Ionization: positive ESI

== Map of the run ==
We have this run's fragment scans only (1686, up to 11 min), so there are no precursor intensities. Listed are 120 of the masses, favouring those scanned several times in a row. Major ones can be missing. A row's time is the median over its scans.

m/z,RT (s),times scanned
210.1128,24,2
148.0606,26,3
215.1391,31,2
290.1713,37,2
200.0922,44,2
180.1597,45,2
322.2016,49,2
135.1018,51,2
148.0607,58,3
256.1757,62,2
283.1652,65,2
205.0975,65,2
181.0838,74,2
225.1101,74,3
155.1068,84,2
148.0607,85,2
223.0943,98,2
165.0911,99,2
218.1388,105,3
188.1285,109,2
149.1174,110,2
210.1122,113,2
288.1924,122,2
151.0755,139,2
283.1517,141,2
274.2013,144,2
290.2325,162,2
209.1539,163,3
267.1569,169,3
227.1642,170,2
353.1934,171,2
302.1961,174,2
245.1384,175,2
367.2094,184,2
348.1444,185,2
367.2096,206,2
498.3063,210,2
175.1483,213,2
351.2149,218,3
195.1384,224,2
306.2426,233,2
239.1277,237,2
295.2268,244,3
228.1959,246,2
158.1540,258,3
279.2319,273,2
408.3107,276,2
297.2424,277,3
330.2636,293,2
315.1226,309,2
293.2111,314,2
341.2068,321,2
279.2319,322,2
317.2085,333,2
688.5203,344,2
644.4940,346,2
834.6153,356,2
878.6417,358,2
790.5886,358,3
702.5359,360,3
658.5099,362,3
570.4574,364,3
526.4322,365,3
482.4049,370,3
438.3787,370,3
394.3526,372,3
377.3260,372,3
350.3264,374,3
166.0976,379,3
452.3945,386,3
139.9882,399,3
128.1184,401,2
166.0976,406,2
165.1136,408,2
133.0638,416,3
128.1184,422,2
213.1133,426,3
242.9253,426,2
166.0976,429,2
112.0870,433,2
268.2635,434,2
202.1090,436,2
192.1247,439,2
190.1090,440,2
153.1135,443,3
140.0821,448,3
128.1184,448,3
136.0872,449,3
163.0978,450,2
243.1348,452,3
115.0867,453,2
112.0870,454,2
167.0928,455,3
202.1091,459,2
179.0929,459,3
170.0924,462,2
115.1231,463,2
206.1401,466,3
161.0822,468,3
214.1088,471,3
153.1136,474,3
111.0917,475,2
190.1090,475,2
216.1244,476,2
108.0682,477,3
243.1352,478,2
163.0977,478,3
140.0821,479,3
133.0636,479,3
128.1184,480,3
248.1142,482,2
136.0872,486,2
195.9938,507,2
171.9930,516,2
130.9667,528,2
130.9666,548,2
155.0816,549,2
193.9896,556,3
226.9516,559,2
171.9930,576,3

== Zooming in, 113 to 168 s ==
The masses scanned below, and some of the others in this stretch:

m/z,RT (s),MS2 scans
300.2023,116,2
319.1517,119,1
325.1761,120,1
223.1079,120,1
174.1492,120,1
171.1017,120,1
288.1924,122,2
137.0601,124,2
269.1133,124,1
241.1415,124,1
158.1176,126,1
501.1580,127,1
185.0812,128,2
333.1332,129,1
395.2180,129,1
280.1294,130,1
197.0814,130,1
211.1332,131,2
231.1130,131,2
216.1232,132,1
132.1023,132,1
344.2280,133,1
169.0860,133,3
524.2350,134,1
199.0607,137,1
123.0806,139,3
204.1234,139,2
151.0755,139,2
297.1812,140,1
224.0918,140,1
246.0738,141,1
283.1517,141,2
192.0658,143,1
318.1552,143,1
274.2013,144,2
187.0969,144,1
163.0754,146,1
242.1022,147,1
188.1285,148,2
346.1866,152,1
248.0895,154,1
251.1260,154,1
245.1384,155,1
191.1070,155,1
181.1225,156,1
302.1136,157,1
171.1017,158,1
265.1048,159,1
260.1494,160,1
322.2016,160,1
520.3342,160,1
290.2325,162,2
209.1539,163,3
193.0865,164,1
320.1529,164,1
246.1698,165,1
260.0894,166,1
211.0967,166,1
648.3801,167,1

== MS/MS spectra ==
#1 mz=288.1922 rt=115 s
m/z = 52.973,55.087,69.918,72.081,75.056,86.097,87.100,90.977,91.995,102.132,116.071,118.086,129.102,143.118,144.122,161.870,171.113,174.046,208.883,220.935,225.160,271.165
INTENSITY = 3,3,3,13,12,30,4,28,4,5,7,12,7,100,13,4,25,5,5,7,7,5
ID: Ion C13H26N3O4+, likely [M+H]+ of C13H25N3O4; structure open. (p = 0.96).
Peaks:
271.165 = C13H23N2O4+ loss of NH3
225.160 = C12H21N2O2+ loss of CH5NO2
171.113 = C8H15N2O2+
143.118 = C7H15N2O+
129.102 = C6H13N2O+
118.086 = C5H12NO2+
116.071 = C5H10NO2+
86.097 = C5H12N+
75.056 = C2H7N2O+
72.081 = C4H10N+
Structure candidates for C13H25N3O4 [M+H]+, most likely first:
Gly-Ile-Val, CCC(C)C(NC(=O)CN)C(=O)NC(C(=O)O)C(C)C, p=0.23
Gly-Leu-Val, CC(C)CC(NC(=O)CN)C(=O)NC(C(=O)O)C(C)C, p=0.07
other, p=0.70

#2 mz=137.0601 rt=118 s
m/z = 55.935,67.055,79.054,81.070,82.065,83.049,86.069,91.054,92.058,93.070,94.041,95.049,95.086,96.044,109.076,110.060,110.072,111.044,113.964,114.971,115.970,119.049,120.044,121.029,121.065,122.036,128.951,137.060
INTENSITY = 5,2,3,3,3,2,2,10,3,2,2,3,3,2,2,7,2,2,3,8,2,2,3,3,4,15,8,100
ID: Ion formula C8H9O2+; adduct and structure open.

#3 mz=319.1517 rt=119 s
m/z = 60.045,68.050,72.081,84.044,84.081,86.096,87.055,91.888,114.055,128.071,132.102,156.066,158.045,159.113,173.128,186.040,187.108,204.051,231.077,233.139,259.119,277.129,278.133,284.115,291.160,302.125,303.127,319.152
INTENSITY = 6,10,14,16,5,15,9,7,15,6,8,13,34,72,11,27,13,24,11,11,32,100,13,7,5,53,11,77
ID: Best ion formula, uncertain: C14H19N6O3+. A better scan would help confirm this. (p = 0.75).
Peaks:
319.152 = C14H19N6O3+ precursor
302.125 = C14H16N5O3+ loss of NH3
284.115 = C14H14N5O2+ loss of H2O + NH3
277.129 = C13H17N4O3+ loss of CH2N2
259.119 = C13H15N4O2+ loss of CH4N2O
233.139 = C12H17N4O+ loss of C2H2N2O2
231.077 = C12H11N2O3+ loss of C2H8N4
187.108 = C8H15N2O3+
159.113 = C7H15N2O2+
156.066 = C7H10NO3+
132.102 = C6H14NO2+
128.071 = C6H10NO2+
114.055 = C5H8NO2+
87.055 = C3H7N2O+
86.096 = C5H12N+
84.081 = C5H10N+
84.044 = C4H6NO+
72.081 = C4H10N+
68.050 = C4H6N+
60.045 = C2H6NO+

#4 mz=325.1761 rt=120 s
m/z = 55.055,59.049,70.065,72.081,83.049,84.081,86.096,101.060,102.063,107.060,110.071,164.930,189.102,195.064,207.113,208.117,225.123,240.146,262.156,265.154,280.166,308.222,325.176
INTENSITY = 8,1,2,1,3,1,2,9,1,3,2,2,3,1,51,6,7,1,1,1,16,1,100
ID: Best ion formula, uncertain: C16H25N2O5+. A better scan would help confirm this. (p = 0.82).
Peaks:
325.176 = C16H25N2O5+ precursor
225.123 = C11H17N2O3+
207.113 = C11H15N2O2+
189.102 = C11H13N2O+
107.060 = C6H7N2+
101.060 = C5H9O2+
83.049 = C5H7O+
70.065 = C4H8N+
55.055 = C4H7+

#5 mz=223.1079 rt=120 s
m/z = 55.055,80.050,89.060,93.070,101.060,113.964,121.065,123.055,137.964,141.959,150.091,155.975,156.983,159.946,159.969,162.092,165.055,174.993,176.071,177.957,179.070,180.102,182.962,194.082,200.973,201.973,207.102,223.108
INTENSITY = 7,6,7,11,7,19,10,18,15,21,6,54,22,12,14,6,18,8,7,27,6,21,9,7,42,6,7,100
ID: Ion formula C11H15N2O3+; adduct and structure open. A better scan would help confirm this. Much of the strong signal is not assigned to this ion.

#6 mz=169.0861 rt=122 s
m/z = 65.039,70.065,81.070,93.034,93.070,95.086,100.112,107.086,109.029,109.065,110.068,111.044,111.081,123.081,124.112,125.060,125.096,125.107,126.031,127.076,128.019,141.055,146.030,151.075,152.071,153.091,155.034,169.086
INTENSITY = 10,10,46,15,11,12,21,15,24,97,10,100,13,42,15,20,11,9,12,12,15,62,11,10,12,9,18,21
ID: Ion C9H13O3+, likely [M+H]+ of C9H12O3; structure open. (p = 0.89).
Peaks:
169.086 = C9H13O3+ precursor
151.075 = C9H11O2+ loss of H2O
141.055 = C7H9O3+ loss of C2H4
127.076 = C7H11O2+ loss of C2H2O
126.031 = C6H6O3+•
125.096 = C8H13O+ loss of CO2
125.060 = C7H9O2+ loss of C2H4O
123.081 = C8H11O+ loss of CH2O2
111.081 = C7H11O+ loss of C2H2O2
111.044 = C6H7O2+ loss of C3H6O
109.065 = C7H9O+ loss of C2H4O2
109.029 = C6H5O2+ loss of C3H8O
107.086 = C8H11+ loss of CH2O3
95.086 = C7H11+ loss of C2H2O3
93.070 = C7H9+ loss of C2H4O3
93.034 = C6H5O+ loss of C3H8O2
81.070 = C6H9+ loss of C3H4O3
65.039 = C5H5+

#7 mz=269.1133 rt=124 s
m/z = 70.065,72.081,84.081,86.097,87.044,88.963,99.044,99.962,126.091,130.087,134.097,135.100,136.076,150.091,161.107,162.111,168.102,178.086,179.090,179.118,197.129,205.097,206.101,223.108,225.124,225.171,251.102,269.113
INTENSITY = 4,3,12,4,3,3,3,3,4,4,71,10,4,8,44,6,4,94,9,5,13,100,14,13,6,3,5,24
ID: Ion C12H17N2O5+, likely [M+H]+ of C12H16N2O5; structure open. (p = 0.98).
Peaks:
269.113 = C12H17N2O5+ precursor
251.102 = C12H15N2O4+ loss of H2O
225.124 = C11H17N2O3+ loss of CO2
223.108 = C11H15N2O3+ loss of CH2O2
205.097 = C11H13N2O2+ loss of CH2O2 + H2O
197.129 = C10H17N2O2+ loss of C2O3
179.118 = C10H15N2O+ loss of C2H2O4
178.086 = C10H12NO2+ loss of C2H5NO3
168.102 = C9H14NO2+
161.107 = C10H13N2+
150.091 = C9H12NO+
134.097 = C9H12N+
84.081 = C5H10N+
70.065 = C4H8N+
Structure candidates for C12H16N2O5 [M+H]+, most likely first:
NC(CCCCn1c(C=O)ccc1C(=O)O)C(=O)O (in silico), p=0.18
other, p=0.82

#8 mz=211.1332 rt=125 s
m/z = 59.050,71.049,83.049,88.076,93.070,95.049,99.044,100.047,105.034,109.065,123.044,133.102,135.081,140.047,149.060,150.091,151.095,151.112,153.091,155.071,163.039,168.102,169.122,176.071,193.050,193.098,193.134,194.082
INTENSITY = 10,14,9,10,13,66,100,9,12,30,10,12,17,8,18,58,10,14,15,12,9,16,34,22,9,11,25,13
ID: Ion C12H19O3+, likely [M+H]+ of C12H18O3; structure open. (p = 0.91).
Peaks:
169.122 = C10H17O2+ loss of C2H2O
155.071 = C8H11O3+ loss of C4H8
153.091 = C9H13O2+ loss of C3H6O
151.112 = C10H15O+ loss of C2H4O2
149.060 = C9H9O2+
135.081 = C9H11O+ loss of C3H8O2
133.102 = C10H13+ loss of C2H6O3
123.044 = C7H7O2+ loss of C5H12O
109.065 = C7H9O+
105.034 = C7H5O+
99.044 = C5H7O2+
95.049 = C6H7O+
93.070 = C7H9+
83.049 = C5H7O+
71.049 = C4H7O+
59.050 = C3H7O+

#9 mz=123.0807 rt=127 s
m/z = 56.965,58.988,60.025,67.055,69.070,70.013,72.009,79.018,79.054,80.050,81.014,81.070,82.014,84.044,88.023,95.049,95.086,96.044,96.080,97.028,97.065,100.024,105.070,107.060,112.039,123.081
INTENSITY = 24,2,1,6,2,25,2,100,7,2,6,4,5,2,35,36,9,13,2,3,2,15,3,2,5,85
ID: Ion C8H11O+, likely [M+H]+ of C8H10O; structure open. (p = 0.97).
Peaks:
123.081 = C8H11O+ precursor
95.086 = C7H11+ loss of CO
95.049 = C6H7O+ loss of C2H4
79.054 = C6H7+ loss of C2H4O
79.018 = C5H3O+ loss of C3H8
67.055 = C5H7+ loss of C3H4O

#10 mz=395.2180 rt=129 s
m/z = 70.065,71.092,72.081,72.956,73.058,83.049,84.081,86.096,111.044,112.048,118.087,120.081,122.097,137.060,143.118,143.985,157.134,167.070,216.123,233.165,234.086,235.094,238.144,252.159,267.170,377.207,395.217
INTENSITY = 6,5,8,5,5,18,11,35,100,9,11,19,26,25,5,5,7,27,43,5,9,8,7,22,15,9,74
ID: Ion C20H31N2O6+, likely [M+H]+ of C20H30N2O6; structure open. (p = 0.91).
Peaks:
395.217 = C20H31N2O6+ precursor
377.207 = C20H29N2O5+ loss of H2O
267.170 = C14H23N2O3+
252.159 = C14H22NO3+
238.144 = C13H20NO3+
233.165 = C14H21N2O+
216.123 = C10H18NO4+
167.070 = C9H11O3+
157.134 = C8H17N2O+
143.118 = C7H15N2O+
137.060 = C8H9O2+
122.097 = C8H12N+
120.081 = C8H10N+
118.087 = C5H12NO2+
111.044 = C6H7O2+
86.096 = C5H12N+
84.081 = C5H10N+
83.049 = C5H7O+
72.081 = C4H10N+
70.065 = C4H8N+

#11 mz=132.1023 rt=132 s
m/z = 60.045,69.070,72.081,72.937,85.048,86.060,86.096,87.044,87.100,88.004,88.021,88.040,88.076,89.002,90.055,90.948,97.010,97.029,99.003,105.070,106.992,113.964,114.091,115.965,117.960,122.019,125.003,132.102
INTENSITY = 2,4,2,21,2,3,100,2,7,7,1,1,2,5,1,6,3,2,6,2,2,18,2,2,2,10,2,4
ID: Ion C6H14NO2+, likely [M+H]+ of C6H13NO2; structure open. (p = 0.98). Class: Carboxylic acids and derivatives.
Peaks:
132.102 = C6H14NO2+ precursor
86.096 = C5H12N+ loss of CH2O2
69.070 = C5H9+ loss of CH5NO2
Structure candidates for C6H13NO2 [M+H]+, most likely first:
Leucine, CC(C)CC(N)C(=O)O, p=0.11
Isoleucine, CCC(C)C(N)C(=O)O, p=0.11
Norleucine, CCCCC(N)C(=O)O, p=0.05
other, p=0.73

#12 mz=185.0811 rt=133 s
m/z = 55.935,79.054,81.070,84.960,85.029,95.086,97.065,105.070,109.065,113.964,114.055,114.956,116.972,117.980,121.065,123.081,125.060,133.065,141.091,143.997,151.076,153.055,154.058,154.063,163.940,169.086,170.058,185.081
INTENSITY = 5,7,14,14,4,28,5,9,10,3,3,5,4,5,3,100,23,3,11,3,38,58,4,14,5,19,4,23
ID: Ion formula C9H13O4+; adduct and structure open. (p = 1.00).
Peaks:
185.081 = C9H13O4+ precursor
154.063 = C8H10O3+•
153.055 = C8H9O3+ loss of CH4O
141.091 = C8H13O2+ loss of CO2
125.060 = C7H9O2+ loss of C2H4O2
123.081 = C8H11O+ loss of CH2O3
109.065 = C7H9O+ loss of C2H4O3
105.070 = C8H9+ loss of CH4O4
97.065 = C6H9O+ loss of C3H4O3
95.086 = C7H11+ loss of C2H2O4
85.029 = C4H5O2+
81.070 = C6H9+
79.054 = C6H7+

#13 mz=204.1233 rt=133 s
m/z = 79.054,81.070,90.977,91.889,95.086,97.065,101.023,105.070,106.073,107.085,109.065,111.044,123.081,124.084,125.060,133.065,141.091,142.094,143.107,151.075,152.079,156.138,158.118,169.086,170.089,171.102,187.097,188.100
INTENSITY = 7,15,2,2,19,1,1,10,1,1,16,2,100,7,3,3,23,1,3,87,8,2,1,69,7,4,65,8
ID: Ion formula C9H18NO4+; adduct and structure open. (p = 1.00).
Peaks:
187.097 = C9H15O4+ loss of NH3
169.086 = C9H13O3+ loss of H2O + NH3
151.075 = C9H11O2+ loss of 2 H2O + NH3
141.091 = C8H13O2+ loss of CH5NO2
123.081 = C8H11O+
109.065 = C7H9O+
105.070 = C8H9+
95.086 = C7H11+
81.070 = C6H9+
79.054 = C6H7+

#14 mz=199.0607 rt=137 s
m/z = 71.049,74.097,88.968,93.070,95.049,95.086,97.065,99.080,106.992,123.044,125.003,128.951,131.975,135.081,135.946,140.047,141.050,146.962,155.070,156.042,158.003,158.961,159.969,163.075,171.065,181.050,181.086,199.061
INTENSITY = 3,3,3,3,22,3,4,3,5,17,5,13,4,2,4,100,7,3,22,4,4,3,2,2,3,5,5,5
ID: Tentative: Syringic acid (C9H10O5, [M+H]+), COc1cc(C(=O)O)cc(OC)c1O, or a close isomer. Belongs to Benzenoids > Benzene and substituted derivatives.
Peaks:
199.061 = C9H11O5+ precursor
181.050 = C9H9O4+ loss of H2O
155.070 = C8H11O3+ loss of CO2
140.047 = C7H8O3+•
123.044 = C7H7O2+ loss of C2H4O3
95.049 = C6H7O+

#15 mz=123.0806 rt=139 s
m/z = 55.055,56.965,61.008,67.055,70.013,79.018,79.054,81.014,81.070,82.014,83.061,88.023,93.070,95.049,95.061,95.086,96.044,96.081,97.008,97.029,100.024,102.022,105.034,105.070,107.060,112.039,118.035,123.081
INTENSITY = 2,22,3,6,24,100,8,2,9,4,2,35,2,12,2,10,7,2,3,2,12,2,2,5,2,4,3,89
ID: Ion C8H11O+, likely [M+H]+ of C8H10O; structure open. (p = 0.98).
Peaks:
123.081 = C8H11O+ precursor
105.070 = C8H9+ loss of H2O
95.086 = C7H11+ loss of CO
95.049 = C6H7O+ loss of C2H4
81.070 = C6H9+ loss of C2H2O
79.054 = C6H7+ loss of C2H4O
79.018 = C5H3O+ loss of C3H8
67.055 = C5H7+ loss of C3H4O

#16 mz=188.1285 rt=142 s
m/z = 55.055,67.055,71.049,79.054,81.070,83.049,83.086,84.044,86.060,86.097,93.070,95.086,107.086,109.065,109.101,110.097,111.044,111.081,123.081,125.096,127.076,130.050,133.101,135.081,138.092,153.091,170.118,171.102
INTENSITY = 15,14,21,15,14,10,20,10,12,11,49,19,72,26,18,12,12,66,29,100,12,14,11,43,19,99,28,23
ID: Ion formula C9H18NO3+; adduct and structure open. (p = 1.00).
Peaks:
171.102 = C9H15O3+ loss of NH3
170.118 = C9H16NO2+ loss of H2O
153.091 = C9H13O2+ loss of H2O + NH3
135.081 = C9H11O+ loss of 2 H2O + NH3
127.076 = C7H11O2+ loss of C2H7NO
125.096 = C8H13O+ loss of CH5NO2
123.081 = C8H11O+
111.081 = C7H11O+ loss of C2H7NO2
111.044 = C6H7O2+
109.101 = C8H13+ loss of CH5NO3
109.065 = C7H9O+
107.086 = C8H11+
95.086 = C7H11+ loss of C2H7NO3
93.070 = C7H9+
83.086 = C6H11+
83.049 = C5H7O+
81.070 = C6H9+
79.054 = C6H7+
71.049 = C4H7O+
67.055 = C5H7+
55.055 = C4H7+

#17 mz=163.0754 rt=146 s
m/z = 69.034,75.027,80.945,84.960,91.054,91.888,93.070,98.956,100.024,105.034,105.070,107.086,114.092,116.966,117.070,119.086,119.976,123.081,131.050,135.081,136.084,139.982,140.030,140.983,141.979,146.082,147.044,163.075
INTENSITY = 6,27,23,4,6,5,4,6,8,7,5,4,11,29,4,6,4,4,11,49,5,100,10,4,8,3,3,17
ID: Ion formula C10H11O2+; adduct and structure open. A better scan would help confirm this. Much of the strong signal is not assigned to this ion.

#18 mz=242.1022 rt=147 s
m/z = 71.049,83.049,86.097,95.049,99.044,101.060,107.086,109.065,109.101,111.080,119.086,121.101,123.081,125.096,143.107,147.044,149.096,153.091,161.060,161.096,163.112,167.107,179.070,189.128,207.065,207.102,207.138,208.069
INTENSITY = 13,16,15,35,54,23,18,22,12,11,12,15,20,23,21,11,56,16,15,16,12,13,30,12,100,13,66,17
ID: Ion C11H16NO5+, likely [M+NH4]+ of C11H12O5; structure open. (p = 0.76).
Peaks:
207.065 = C11H11O4+ loss of H2O + NH3
179.070 = C10H11O3+ loss of CH5NO2
167.107 = C10H15O2+ loss of CHNO3
161.060 = C10H9O2+
153.091 = C9H13O2+ loss of C2H3NO3
149.096 = C10H13O+ loss of CH3NO4
147.044 = C9H7O2+
143.107 = C8H15O2+ loss of C3HNO3
125.096 = C8H13O+
123.081 = C8H11O+
121.101 = C9H13+
119.086 = C9H11+
111.080 = C7H11O+
109.101 = C8H13+
109.065 = C7H9O+
107.086 = C8H11+
101.060 = C5H9O2+
99.044 = C5H7O2+
95.049 = C6H7O+
83.049 = C5H7O+
71.049 = C4H7O+

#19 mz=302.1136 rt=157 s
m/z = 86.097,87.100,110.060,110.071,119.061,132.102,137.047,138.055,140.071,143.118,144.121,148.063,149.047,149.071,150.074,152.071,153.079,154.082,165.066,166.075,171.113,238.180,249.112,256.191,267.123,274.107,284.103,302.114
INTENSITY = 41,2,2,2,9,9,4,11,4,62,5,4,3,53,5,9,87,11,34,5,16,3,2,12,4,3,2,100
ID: Ion C15H16N3O4+; neutral C15H15N3O4, RDBE 10; structure open.
Peaks:
302.114 = C15H16N3O4+ precursor
165.066 = C8H9N2O2+
153.079 = C8H11NO2+•
152.071 = C8H10NO2+
149.071 = C8H9N2O+
140.071 = C7H10NO2+
138.055 = C7H8NO2+
119.061 = C7H7N2+

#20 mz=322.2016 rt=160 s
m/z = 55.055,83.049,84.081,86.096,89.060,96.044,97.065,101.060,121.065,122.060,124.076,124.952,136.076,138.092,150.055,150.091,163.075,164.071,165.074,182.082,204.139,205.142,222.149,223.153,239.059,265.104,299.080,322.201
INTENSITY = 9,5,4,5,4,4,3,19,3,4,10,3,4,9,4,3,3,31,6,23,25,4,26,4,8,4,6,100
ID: Ion formula C18H28NO4+; adduct and structure open. (p = 0.98).
Peaks:
322.201 = C18H28NO4+ precursor
222.149 = C13H20NO2+
204.139 = C13H18NO+
182.082 = C9H12NO3+
164.071 = C9H10NO2+
163.075 = C10H11O2+
150.091 = C9H12NO+
150.055 = C8H8NO2+
138.092 = C8H12NO+
136.076 = C8H10NO+
124.076 = C7H10NO+
122.060 = C7H8NO+
121.065 = C8H9O+
101.060 = C5H9O2+
97.065 = C6H9O+
96.044 = C5H6NO+
86.096 = C5H12N+
84.081 = C5H10N+
83.049 = C5H7O+
55.055 = C4H7+

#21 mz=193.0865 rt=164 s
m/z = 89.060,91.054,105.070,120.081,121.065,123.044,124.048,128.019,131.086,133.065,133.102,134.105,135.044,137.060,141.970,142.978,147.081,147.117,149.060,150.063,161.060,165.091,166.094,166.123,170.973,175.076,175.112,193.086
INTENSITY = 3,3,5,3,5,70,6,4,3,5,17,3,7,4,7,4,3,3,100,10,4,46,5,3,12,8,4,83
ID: Ion formula C11H13O3+; adduct and structure open. (p = 1.00).
Peaks:
193.086 = C11H13O3+ precursor
175.076 = C11H11O2+ loss of H2O
165.091 = C10H13O2+ loss of CO
161.060 = C10H9O2+ loss of CH4O
149.060 = C9H9O2+ loss of C2H4O
135.044 = C8H7O2+ loss of C3H6O
133.065 = C9H9O+ loss of C2H4O2
123.044 = C7H7O2+ loss of C4H6O
121.065 = C8H9O+ loss of C3H4O2
105.070 = C8H9+ loss of C3H4O3

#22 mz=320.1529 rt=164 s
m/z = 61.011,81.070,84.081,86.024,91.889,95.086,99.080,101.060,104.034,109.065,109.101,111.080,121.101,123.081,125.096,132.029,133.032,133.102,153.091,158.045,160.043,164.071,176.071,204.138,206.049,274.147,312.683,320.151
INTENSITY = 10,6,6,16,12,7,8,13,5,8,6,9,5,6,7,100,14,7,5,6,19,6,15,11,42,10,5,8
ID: Ion C14H26NO5S+, likely [M+H]+ of C14H25NO5S; structure open. (p = 0.89). Class: Carboxylic acids and derivatives.
Peaks:
320.151 = C14H26NO5S+ precursor
274.147 = C13H24NO3S+ loss of CH2O2
206.049 = C7H12NO4S+
204.138 = C13H18NO+
176.071 = C10H10NO2+
164.071 = C9H10NO2+
160.043 = C6H10NO2S+
158.045 = C6H8NO4+
153.091 = C9H13O2+
133.102 = C10H13+
132.029 = C4H6NO4+
125.096 = C8H13O+
123.081 = C8H11O+
121.101 = C9H13+
111.080 = C7H11O+
109.101 = C8H13+
109.065 = C7H9O+
104.034 = C3H6NO3+
101.060 = C5H9O2+
99.080 = C6H11O+
95.086 = C7H11+
86.024 = C3H4NO2+
84.081 = C5H10N+
81.070 = C6H9+
61.011 = C2H5S+
Structure candidates for C14H25NO5S [M+H]+, most likely first:
CCCCCC(=O)CC(NC(CCSC)C(=O)O)C(=O)O (in silico), p=0.17
other, p=0.83

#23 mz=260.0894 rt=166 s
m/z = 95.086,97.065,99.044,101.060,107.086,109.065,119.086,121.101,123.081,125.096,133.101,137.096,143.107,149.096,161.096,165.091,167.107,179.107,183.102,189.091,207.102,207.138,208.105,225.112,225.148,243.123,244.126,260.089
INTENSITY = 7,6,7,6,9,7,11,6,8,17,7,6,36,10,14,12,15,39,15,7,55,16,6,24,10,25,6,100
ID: Ion C12H15NNaO4+, likely [M+Na]+ of C12H15NO4; structure open. This ion alone may not settle the call. (p = 0.91).
Peaks:
260.089 = C12H15NNaO4+ precursor
207.102 = C12H15O3+ loss of NNaO
189.091 = C12H13O2+ loss of H2NNaO2
183.102 = C10H15O3+ loss of C2NNaO
179.107 = C11H15O2+ loss of CNNaO2
167.107 = C10H15O2+ loss of C2NNaO2
165.091 = C10H13O2+ loss of C2H2NNaO2
161.096 = C11H13O+ loss of CH2NNaO3
149.096 = C10H13O+
137.096 = C9H13O+
133.101 = C10H13+
125.096 = C8H13O+
123.081 = C8H11O+
121.101 = C9H13+
119.086 = C9H11+
109.065 = C7H9O+
107.086 = C8H11+
101.060 = C5H9O2+
99.044 = C5H7O2+
97.065 = C6H9O+
95.086 = C7H11+

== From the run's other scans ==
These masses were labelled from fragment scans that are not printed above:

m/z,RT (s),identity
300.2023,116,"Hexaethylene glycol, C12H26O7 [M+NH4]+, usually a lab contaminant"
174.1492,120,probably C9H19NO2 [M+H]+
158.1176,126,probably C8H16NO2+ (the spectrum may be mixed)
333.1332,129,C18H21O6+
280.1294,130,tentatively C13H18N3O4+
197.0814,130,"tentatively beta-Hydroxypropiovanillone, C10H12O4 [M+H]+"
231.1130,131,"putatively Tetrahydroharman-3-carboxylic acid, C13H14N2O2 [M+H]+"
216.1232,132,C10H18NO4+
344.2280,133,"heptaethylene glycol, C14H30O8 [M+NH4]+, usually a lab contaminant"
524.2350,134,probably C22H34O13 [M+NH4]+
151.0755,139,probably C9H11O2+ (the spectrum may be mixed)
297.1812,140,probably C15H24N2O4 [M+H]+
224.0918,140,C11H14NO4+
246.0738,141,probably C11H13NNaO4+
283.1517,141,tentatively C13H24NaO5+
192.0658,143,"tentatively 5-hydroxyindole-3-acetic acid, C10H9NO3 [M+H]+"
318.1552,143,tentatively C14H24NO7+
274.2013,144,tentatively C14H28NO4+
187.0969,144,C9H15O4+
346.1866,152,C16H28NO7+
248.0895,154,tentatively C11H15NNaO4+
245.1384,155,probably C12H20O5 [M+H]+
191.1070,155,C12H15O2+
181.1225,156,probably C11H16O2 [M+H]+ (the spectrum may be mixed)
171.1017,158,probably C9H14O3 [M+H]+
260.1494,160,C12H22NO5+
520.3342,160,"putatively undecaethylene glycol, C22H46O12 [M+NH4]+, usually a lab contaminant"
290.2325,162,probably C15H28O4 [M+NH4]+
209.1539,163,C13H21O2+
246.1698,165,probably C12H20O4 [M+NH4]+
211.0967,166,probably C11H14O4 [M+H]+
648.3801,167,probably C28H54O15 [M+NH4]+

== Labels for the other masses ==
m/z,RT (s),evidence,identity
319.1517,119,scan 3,tentatively C14H19N6O3+
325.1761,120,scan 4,tentatively C16H25N2O5+
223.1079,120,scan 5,probably C11H15N2O3+ (the spectrum may be mixed)
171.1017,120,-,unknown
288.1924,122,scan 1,probably C13H25N3O4 [M+H]+
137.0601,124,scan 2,probably C8H9O2+
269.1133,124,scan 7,probably C12H16N2O5 [M+H]+
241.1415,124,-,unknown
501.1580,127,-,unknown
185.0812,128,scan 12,C9H13O4+
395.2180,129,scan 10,probably C20H30N2O6 [M+H]+
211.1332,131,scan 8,probably C12H18O3 [M+H]+
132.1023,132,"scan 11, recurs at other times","probably C6H13NO2 [M+H]+ (perhaps background, or a peak's tail)"
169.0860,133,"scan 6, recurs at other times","probably C9H12O3 [M+H]+ (perhaps background, or a peak's tail)"
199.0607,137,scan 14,"tentatively Syringic acid or an isomer, C9H10O5 [M+H]+"
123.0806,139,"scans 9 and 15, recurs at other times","probably C8H10O [M+H]+ (perhaps background, or a peak's tail)"
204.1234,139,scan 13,C9H18NO4+
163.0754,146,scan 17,probably C10H11O2+ (the spectrum may be mixed)
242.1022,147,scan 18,probably C11H12O5 [M+NH4]+
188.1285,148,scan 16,C9H18NO3+
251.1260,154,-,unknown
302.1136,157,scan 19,C15H16N3O4+
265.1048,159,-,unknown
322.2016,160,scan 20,C18H28NO4+
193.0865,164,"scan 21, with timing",probably [M+H-H2O]+ of the molecule that gives 211.0967 (C11H14O4)
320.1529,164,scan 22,probably C14H25NO5S [M+H]+
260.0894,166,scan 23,probably C12H15NO4 [M+Na]+

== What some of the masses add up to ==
- At 166 s, 2 masses probably come from one molecule, C11H14O4: 211.0967 [M+H]+ and 193.0865 [M+H-H2O]+.